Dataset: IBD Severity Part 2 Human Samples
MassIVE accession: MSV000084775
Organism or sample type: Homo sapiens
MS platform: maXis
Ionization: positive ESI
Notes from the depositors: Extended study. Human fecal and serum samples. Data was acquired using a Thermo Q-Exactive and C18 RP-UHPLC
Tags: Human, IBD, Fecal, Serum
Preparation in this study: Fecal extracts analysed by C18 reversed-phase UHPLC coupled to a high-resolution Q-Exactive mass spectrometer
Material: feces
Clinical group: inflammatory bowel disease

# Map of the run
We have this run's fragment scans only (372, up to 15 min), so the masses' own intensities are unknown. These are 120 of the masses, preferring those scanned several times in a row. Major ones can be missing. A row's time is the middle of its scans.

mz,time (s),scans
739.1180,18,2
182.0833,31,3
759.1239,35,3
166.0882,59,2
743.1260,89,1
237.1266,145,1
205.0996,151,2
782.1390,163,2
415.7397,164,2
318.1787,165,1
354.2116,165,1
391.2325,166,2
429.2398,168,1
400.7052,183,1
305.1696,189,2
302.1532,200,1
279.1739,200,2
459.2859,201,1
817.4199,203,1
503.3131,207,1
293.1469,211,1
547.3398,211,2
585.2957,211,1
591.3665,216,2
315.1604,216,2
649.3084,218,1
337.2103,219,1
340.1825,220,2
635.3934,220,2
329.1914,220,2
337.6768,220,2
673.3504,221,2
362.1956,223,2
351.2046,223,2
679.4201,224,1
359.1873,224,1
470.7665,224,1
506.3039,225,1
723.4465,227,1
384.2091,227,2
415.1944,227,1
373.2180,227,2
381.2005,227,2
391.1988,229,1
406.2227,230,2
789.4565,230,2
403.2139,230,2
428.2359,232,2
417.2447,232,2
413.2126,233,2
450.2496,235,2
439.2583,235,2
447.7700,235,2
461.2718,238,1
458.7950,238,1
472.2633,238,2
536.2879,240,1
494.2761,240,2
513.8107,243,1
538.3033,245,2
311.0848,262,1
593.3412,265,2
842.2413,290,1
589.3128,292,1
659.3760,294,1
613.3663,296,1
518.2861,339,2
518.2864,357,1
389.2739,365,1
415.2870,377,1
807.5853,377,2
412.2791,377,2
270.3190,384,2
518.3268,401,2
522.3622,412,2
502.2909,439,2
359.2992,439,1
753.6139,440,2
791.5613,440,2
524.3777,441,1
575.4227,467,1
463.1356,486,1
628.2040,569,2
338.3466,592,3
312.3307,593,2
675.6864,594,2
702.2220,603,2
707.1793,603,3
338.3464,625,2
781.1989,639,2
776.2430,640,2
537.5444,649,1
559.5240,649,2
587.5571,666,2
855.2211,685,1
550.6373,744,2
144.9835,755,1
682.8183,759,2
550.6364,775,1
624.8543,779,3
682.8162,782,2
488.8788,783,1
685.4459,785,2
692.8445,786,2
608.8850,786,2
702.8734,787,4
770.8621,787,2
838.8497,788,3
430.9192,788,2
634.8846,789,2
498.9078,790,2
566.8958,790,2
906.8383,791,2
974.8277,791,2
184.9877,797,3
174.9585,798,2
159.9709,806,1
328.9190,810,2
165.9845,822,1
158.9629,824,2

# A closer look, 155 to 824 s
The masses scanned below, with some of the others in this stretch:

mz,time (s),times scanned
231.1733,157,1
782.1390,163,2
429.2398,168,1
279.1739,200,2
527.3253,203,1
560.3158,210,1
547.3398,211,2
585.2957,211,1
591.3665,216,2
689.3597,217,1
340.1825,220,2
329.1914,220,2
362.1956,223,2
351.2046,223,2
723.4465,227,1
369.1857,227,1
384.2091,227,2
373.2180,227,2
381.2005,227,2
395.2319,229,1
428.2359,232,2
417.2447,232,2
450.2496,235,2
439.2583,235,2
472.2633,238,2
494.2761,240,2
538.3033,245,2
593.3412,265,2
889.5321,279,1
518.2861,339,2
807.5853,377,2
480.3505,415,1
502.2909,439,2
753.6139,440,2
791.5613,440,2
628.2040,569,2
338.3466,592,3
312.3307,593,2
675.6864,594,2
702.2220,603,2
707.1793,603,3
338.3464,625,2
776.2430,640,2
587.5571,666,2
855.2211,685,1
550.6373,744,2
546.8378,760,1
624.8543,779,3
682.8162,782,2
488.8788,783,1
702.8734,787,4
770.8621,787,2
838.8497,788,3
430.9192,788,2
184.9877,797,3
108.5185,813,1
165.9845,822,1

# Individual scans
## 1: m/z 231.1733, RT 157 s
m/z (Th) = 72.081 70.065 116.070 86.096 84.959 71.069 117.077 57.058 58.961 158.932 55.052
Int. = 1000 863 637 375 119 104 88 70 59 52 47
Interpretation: Likely formula C11H22N2O3 ([M+H]+, ion C11H23N2O3+). Estimated probability 0.95. Likely class: Carboxylic acids and derivatives.
Chance of each structure for C11H22N2O3 [M+H]+: ValylIsoleucine, CCC(C)C(NC(=O)C(N)C(C)C)C(=O)O, p=7% | Valylleucine, CC(C)CC(NC(=O)C(N)C(C)C)C(=O)O, p=3% | not listed, p=90%
Fragment ions: 116.070: C5H10NO2+ | 86.096: C5H12N+ | 72.081: C4H10N+ | 70.065: C4H8N+ | 55.052: C4H7+

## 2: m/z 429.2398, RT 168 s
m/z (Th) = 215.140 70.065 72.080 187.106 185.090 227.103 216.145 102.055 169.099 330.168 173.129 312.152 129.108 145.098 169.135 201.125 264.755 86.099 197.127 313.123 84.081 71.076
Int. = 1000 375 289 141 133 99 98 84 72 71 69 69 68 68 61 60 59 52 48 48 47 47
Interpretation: Likely formula C19H32N4O7 ([M+H]+, ion C19H33N4O7+). Estimated probability 0.95. Likely class: Polypeptides.
Chance of each structure for C19H32N4O7 [M+H]+: CC(C)C(N)C(=O)NC(CC(=O)O)C(=O)N1CCCC1C(=O)NC(C(=O)O)C(C)C (in silico), p=22% | not listed, p=78%
Fragment ions: 313.123: C15H21O7+ | 312.152: C14H22N3O5+ | 201.125: C14H17O+ | 197.127: C10H17N2O2+ | 187.106: C8H15N2O3+ | 185.090: C8H13N2O3+ | 173.129: C8H17N2O2+ | 169.099: C13H13+ | 145.098: C6H13N2O2+ | 102.055: C4H8NO2+ | 84.081: C5H10N+ | 72.080: C4H10N+ | 70.065: C4H8N+

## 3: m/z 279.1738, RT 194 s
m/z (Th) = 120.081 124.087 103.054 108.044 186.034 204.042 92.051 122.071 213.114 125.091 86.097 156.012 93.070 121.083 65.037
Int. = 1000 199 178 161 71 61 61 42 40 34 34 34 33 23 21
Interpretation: Likely formula C15H22N2O3 ([M+H]+, ion C15H23N2O3+). Estimated probability 0.99. Likely class: Carboxylic acids and derivatives.
Chance of each structure for C15H22N2O3 [M+H]+: H-Phe-Leu-OH, CC(C)CC(NC(=O)C(N)Cc1ccccc1)C(=O)O, p=6% | Phenylalanylisoleucine, CCC(C)C(NC(=O)C(N)Cc1ccccc1)C(=O)O, p=4% | not listed, p=90%
Fragment ions: 120.081: C8H10N+ | 108.044: C6H6NO+ | 103.054: C8H7+ | 92.051: C6H6N+

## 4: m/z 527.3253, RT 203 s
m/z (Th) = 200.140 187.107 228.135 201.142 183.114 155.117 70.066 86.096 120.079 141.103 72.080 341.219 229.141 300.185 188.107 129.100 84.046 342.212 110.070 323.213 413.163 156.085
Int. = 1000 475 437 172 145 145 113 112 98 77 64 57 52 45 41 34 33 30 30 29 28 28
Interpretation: Likely formula C24H42N6O7 ([M+H]+, ion C24H43N6O7+). Estimated probability 0.95. Likely class: Polypeptides.
Fragment ions: 300.185: C9H26N5O6+ | 188.107: C12H14NO+ | 187.107: C8H15N2O3+ | 155.117: C8H15N2O+ | 141.103: C7H13N2O+ | 120.079: C8H10N+ | 86.096: C5H12N+ | 72.080: C4H10N+ | 70.066: C4H8N+

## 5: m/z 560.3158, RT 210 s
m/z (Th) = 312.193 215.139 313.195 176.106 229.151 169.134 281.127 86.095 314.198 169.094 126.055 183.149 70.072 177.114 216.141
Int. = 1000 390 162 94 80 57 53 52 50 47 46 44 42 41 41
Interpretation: Likely formula C28H41N5O7 ([M+H]+, ion C28H42N5O7+). Estimated probability 0.96. Likely class: Polypeptides.
Chance of each structure for C28H41N5O7 [M+H]+: CC(C)C(NC(=O)C1CCCN1C(=O)C1CCCN1C(=O)C(NC(=O)C(N)Cc1ccccc1)C(C)O)C(=O)O (in silico), p=22% | not listed, p=78%
Fragment ions: 281.127: C17H17N2O2+ | 215.139: C10H19N2O3+ | 183.149: C10H19N2O+ | 176.106: C11H14NO+ | 169.134: C9H17N2O+ | 126.055: C6H8NO2+ | 86.095: C5H12N+

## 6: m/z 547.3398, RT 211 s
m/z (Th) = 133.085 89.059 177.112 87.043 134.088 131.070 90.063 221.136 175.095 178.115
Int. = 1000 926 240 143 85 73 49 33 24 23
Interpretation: [M+H]+ of C24H50O13, probably dodecaethylene glycol, OCCOCCOCCOCCOCCOCCOCCOCCOCCOCCOCCOCCO. Estimated probability 0.83. Likely class: Organooxygen compounds.
Chance of each structure for C24H50O13 [M+H]+: dodecaethylene glycol, OCCOCCOCCOCCOCCOCCOCCOCCOCCOCCOCCOCCO, p=83% | not listed, p=17%
Fragment ions: 177.112: C8H17O4+ (*CCOCCOCCOCCO) | 133.085: C6H13O3+ (*CCOCCOCCO) | 131.070: C6H11O3+ | 89.059: C4H9O2+ (*CCOCCO) | 87.043: C4H7O2+

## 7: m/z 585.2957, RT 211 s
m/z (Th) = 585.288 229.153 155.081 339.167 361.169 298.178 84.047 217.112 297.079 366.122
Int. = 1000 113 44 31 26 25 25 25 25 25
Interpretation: Comes out with scan 6, and the two masses fit one molecule, C24H50O13, as [M+H]+ there and [M+K]+ here. That would make the ion C24H50KO13+.

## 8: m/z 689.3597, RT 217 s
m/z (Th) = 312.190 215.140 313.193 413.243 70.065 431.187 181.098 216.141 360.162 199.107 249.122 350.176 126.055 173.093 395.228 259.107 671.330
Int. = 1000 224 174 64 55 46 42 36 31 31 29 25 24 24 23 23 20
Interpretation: Likely formula C33H48N6O10 ([M+H]+, ion C33H49N6O10+). Estimated probability 0.95. Likely class: Polypeptides.
Chance of each structure for C33H48N6O10 [M+H]+: CC(C)C(NC(=O)C1CCCN1C(=O)C1CCCN1C(=O)C(NC(=O)C(Cc1ccccc1)NC(=O)C(N)CCC(=O)O)C(C)O)C(=O)O (in silico), p=21% | not listed, p=79%
Fragment ions: 312.190: C15H26N3O4+ | 70.065: C4H8N+

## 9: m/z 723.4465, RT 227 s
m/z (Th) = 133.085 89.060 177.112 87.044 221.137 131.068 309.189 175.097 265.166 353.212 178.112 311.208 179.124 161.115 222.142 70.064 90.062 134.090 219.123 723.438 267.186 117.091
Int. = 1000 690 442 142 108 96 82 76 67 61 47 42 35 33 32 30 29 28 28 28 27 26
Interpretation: Tentatively HO-PEG16-OH, OCCOCCOCCOCCOCCOCCOCCOCCOCCOCCOCCOCCOCCOCCOCCOCCO (C32H66O17, [M+H]+). Estimated probability 0.69.
Chance of each structure for C32H66O17 [M+H]+: HO-PEG16-OH, OCCOCCOCCOCCOCCOCCOCCOCCOCCOCCOCCOCCOCCOCCOCCOCCO, p=69% | not listed, p=31%
Fragment ions: 723.438: C32H67O17+ (precursor) | 311.208: C14H31O7+ | 309.189: C14H29O7+ | 221.137: C10H21O5+ | 177.112: C8H17O4+ | 175.097: C8H15O4+ | 133.085: C6H13O3+ | 131.068: C6H11O3+ | 89.060: C4H9O2+ | 87.044: C4H7O2+

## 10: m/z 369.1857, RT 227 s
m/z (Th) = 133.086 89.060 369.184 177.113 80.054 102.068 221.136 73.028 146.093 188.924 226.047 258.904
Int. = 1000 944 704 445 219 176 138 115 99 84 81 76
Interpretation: Likely formula C14H28N2O9 ([M+H]+, ion C14H29N2O9+). Estimated probability 0.76. Likely class: Carboxylic acids and derivatives.
Chance of each structure for C14H28N2O9 [M+H]+: NC(=O)NC(=O)OCCOCCOCCOCCOCCOCCO (in silico), p=21% | not listed, p=79%
Fragment ions: 369.184: C14H29N2O9+ (precursor) | 221.136: C10H21O5+ | 177.113: C8H17O4+ | 133.086: C6H13O3+ | 89.060: C4H9O2+ | 73.028: C3H5O2+

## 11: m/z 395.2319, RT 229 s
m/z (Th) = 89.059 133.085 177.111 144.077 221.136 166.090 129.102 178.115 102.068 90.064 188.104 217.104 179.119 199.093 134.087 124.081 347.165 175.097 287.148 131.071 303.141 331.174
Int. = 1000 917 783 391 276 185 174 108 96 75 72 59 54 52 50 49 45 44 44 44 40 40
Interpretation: Likely magnesium adduct ion: MgC18H33N3O5+. Estimated probability 0.52.

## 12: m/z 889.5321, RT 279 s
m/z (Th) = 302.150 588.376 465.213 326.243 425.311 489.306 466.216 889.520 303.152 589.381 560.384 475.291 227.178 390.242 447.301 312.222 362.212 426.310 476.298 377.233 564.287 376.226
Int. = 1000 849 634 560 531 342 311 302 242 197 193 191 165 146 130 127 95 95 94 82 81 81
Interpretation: Tentatively CC(C)CC(N)C(=O)NC(CC(C)C)C(=O)NC(C(=O)NC(C(=O)NC(Cc1ccc(O)cc1)C(=O)N1CCCC1C(=O)NC(Cc1c[nH]c2ccccc12)C(=O)O)C(C)C)C(C)C or a related isomer (C47H68N8O9, [M+H]+). Estimated probability 0.65. Likely class: Polypeptides.
Fragment ions: 889.520: C47H69N8O9+ (precursor) | 312.222: C11H30N5O5+ | 227.178: C17H23+

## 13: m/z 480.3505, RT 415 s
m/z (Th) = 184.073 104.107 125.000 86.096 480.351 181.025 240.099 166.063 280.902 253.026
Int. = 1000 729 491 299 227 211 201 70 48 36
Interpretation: Likely formula C24H50NO6P ([M+H]+, ion C24H51NO6P+). Estimated probability 0.99. Likely class: Glycerophospholipids.
Fragment ions: 125.000: C2H6O4P+ | 104.107: C5H14NO+ | 86.096: C5H12N+

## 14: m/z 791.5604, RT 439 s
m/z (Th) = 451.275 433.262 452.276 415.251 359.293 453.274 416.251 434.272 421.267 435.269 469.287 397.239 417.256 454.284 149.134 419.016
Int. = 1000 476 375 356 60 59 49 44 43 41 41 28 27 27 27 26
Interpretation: Composition C48H80KO6+; not identified further. This ion alone may not settle the call. Estimated probability 0.95.
Fragment ions: 453.274: C27H42KO3+ | 451.275: C24H44KO5+ | 415.251: C25H35O5+ | 359.293: C24H39O2+

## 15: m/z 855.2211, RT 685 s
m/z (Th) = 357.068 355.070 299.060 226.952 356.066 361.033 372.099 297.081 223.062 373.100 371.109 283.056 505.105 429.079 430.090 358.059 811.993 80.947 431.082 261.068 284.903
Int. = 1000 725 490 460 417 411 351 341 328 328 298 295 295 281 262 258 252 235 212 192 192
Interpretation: Reads as siloxane background ion. A better scan would help confirm this. Estimated probability 0.91.

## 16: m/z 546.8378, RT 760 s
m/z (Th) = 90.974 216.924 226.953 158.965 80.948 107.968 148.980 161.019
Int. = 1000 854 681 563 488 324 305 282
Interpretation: Reads as inorganic or metal-containing ion. Estimated probability 0.80.

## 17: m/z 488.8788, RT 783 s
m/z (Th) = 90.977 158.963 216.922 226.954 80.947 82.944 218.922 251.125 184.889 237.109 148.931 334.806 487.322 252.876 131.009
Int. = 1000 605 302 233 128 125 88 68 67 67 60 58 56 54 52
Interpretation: Reads as inorganic or metal-containing ion. Estimated probability 0.80.

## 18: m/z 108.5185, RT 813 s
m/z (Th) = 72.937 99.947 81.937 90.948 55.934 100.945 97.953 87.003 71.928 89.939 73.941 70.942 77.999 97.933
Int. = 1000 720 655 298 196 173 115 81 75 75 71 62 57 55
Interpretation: Reads as inorganic or metal-containing ion. Estimated probability 0.80.

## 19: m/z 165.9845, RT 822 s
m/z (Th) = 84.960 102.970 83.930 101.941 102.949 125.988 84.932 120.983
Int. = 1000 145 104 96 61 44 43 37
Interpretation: Reads as inorganic or metal-containing ion. Estimated probability 0.80.

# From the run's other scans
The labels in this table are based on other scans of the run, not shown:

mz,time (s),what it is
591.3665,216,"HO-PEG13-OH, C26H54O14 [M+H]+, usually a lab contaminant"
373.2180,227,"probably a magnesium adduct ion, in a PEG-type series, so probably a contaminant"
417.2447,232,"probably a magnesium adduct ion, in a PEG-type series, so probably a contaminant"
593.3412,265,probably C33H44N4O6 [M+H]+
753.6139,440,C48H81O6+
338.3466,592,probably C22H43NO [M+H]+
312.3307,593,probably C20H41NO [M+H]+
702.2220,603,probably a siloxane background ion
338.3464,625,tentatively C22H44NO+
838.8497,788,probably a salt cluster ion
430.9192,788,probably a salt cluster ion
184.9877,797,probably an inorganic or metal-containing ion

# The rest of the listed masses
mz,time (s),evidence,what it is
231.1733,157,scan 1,probably C11H22N2O3 [M+H]+
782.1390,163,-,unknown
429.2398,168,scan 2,probably C19H32N4O7 [M+H]+
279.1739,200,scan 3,probably C15H22N2O3 [M+H]+
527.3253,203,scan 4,probably C24H42N6O7 [M+H]+
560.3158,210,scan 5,probably C28H41N5O7 [M+H]+
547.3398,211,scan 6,"likely dodecaethylene glycol, C24H50O13 [M+H]+, usually a lab contaminant"
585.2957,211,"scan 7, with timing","probably [M+K]+ of the molecule that gives 547.3398 (likely dodecaethylene glycol), usually a lab contaminant"
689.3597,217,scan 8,probably C33H48N6O10 [M+H]+
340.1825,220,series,"likely a PEG-type polymer or detergent, in a series with steps of C2H4O"
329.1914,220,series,"likely a PEG-type polymer or detergent, in a series with steps of C2H4O"
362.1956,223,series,"likely a PEG-type polymer or detergent, in a series with steps of C2H4O"
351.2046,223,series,"likely a PEG-type polymer or detergent, in a series with steps of C2H4O"
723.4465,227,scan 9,"tentatively HO-PEG16-OH, C32H66O17 [M+H]+, usually a lab contaminant"
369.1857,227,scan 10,probably C14H28N2O9 [M+H]+
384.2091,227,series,"likely a PEG-type polymer or detergent, in a series with steps of C2H4O"
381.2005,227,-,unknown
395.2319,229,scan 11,"probably a magnesium adduct ion, in a PEG-type series, so probably a contaminant"
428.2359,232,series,"likely a PEG-type polymer or detergent, in a series with steps of C2H4O"
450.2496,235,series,"likely a PEG-type polymer or detergent, in a series with steps of C2H4O"
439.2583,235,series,"likely a PEG-type polymer or detergent, in a series with steps of C2H4O"
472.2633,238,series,"likely a PEG-type polymer or detergent, in a series with steps of C2H4O"
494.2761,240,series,"likely a PEG-type polymer or detergent, in a series with steps of C2H4O"
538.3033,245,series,"likely a PEG-type polymer or detergent, in a series with steps of C2H4O"
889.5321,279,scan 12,"tentatively CC(C)CC(N)C(=O)NC(CC(C)C)C(=O)NC(C(=O)NC(C(=O)NC(Cc1ccc(O)cc1)C(=O)N1CCCC1C(=O)NC(Cc1c[nH]c2ccccc12)C(=O)O)C(C)C)C(C)C or an isomer, C47H68N8O9 [M+H]+"
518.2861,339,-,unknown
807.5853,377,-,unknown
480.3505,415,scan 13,probably C24H50NO6P [M+H]+
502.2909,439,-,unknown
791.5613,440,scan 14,probably C48H80KO6+
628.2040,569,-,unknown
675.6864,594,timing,probably [2M+H]+ of the molecule that gives 338.3466 (C22H43NO)
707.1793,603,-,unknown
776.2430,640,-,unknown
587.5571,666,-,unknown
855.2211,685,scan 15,probably a siloxane background ion
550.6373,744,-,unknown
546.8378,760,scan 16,probably an inorganic or metal-containing ion
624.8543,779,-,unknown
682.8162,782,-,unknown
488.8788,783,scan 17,probably an inorganic or metal-containing ion
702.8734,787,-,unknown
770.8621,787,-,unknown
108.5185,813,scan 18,probably an inorganic or metal-containing ion
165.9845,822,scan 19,probably an inorganic or metal-containing ion

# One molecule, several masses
- At 211 s, 2 masses probably come from one molecule, likely dodecaethylene glycol (C24H50O13), usually a lab contaminant: 547.3398 [M+H]+ and 585.2957 [M+K]+.
- At 592 s, 2 masses probably come from one molecule, C22H43NO: 338.3466 [M+H]+ and 675.6864 [2M+H]+.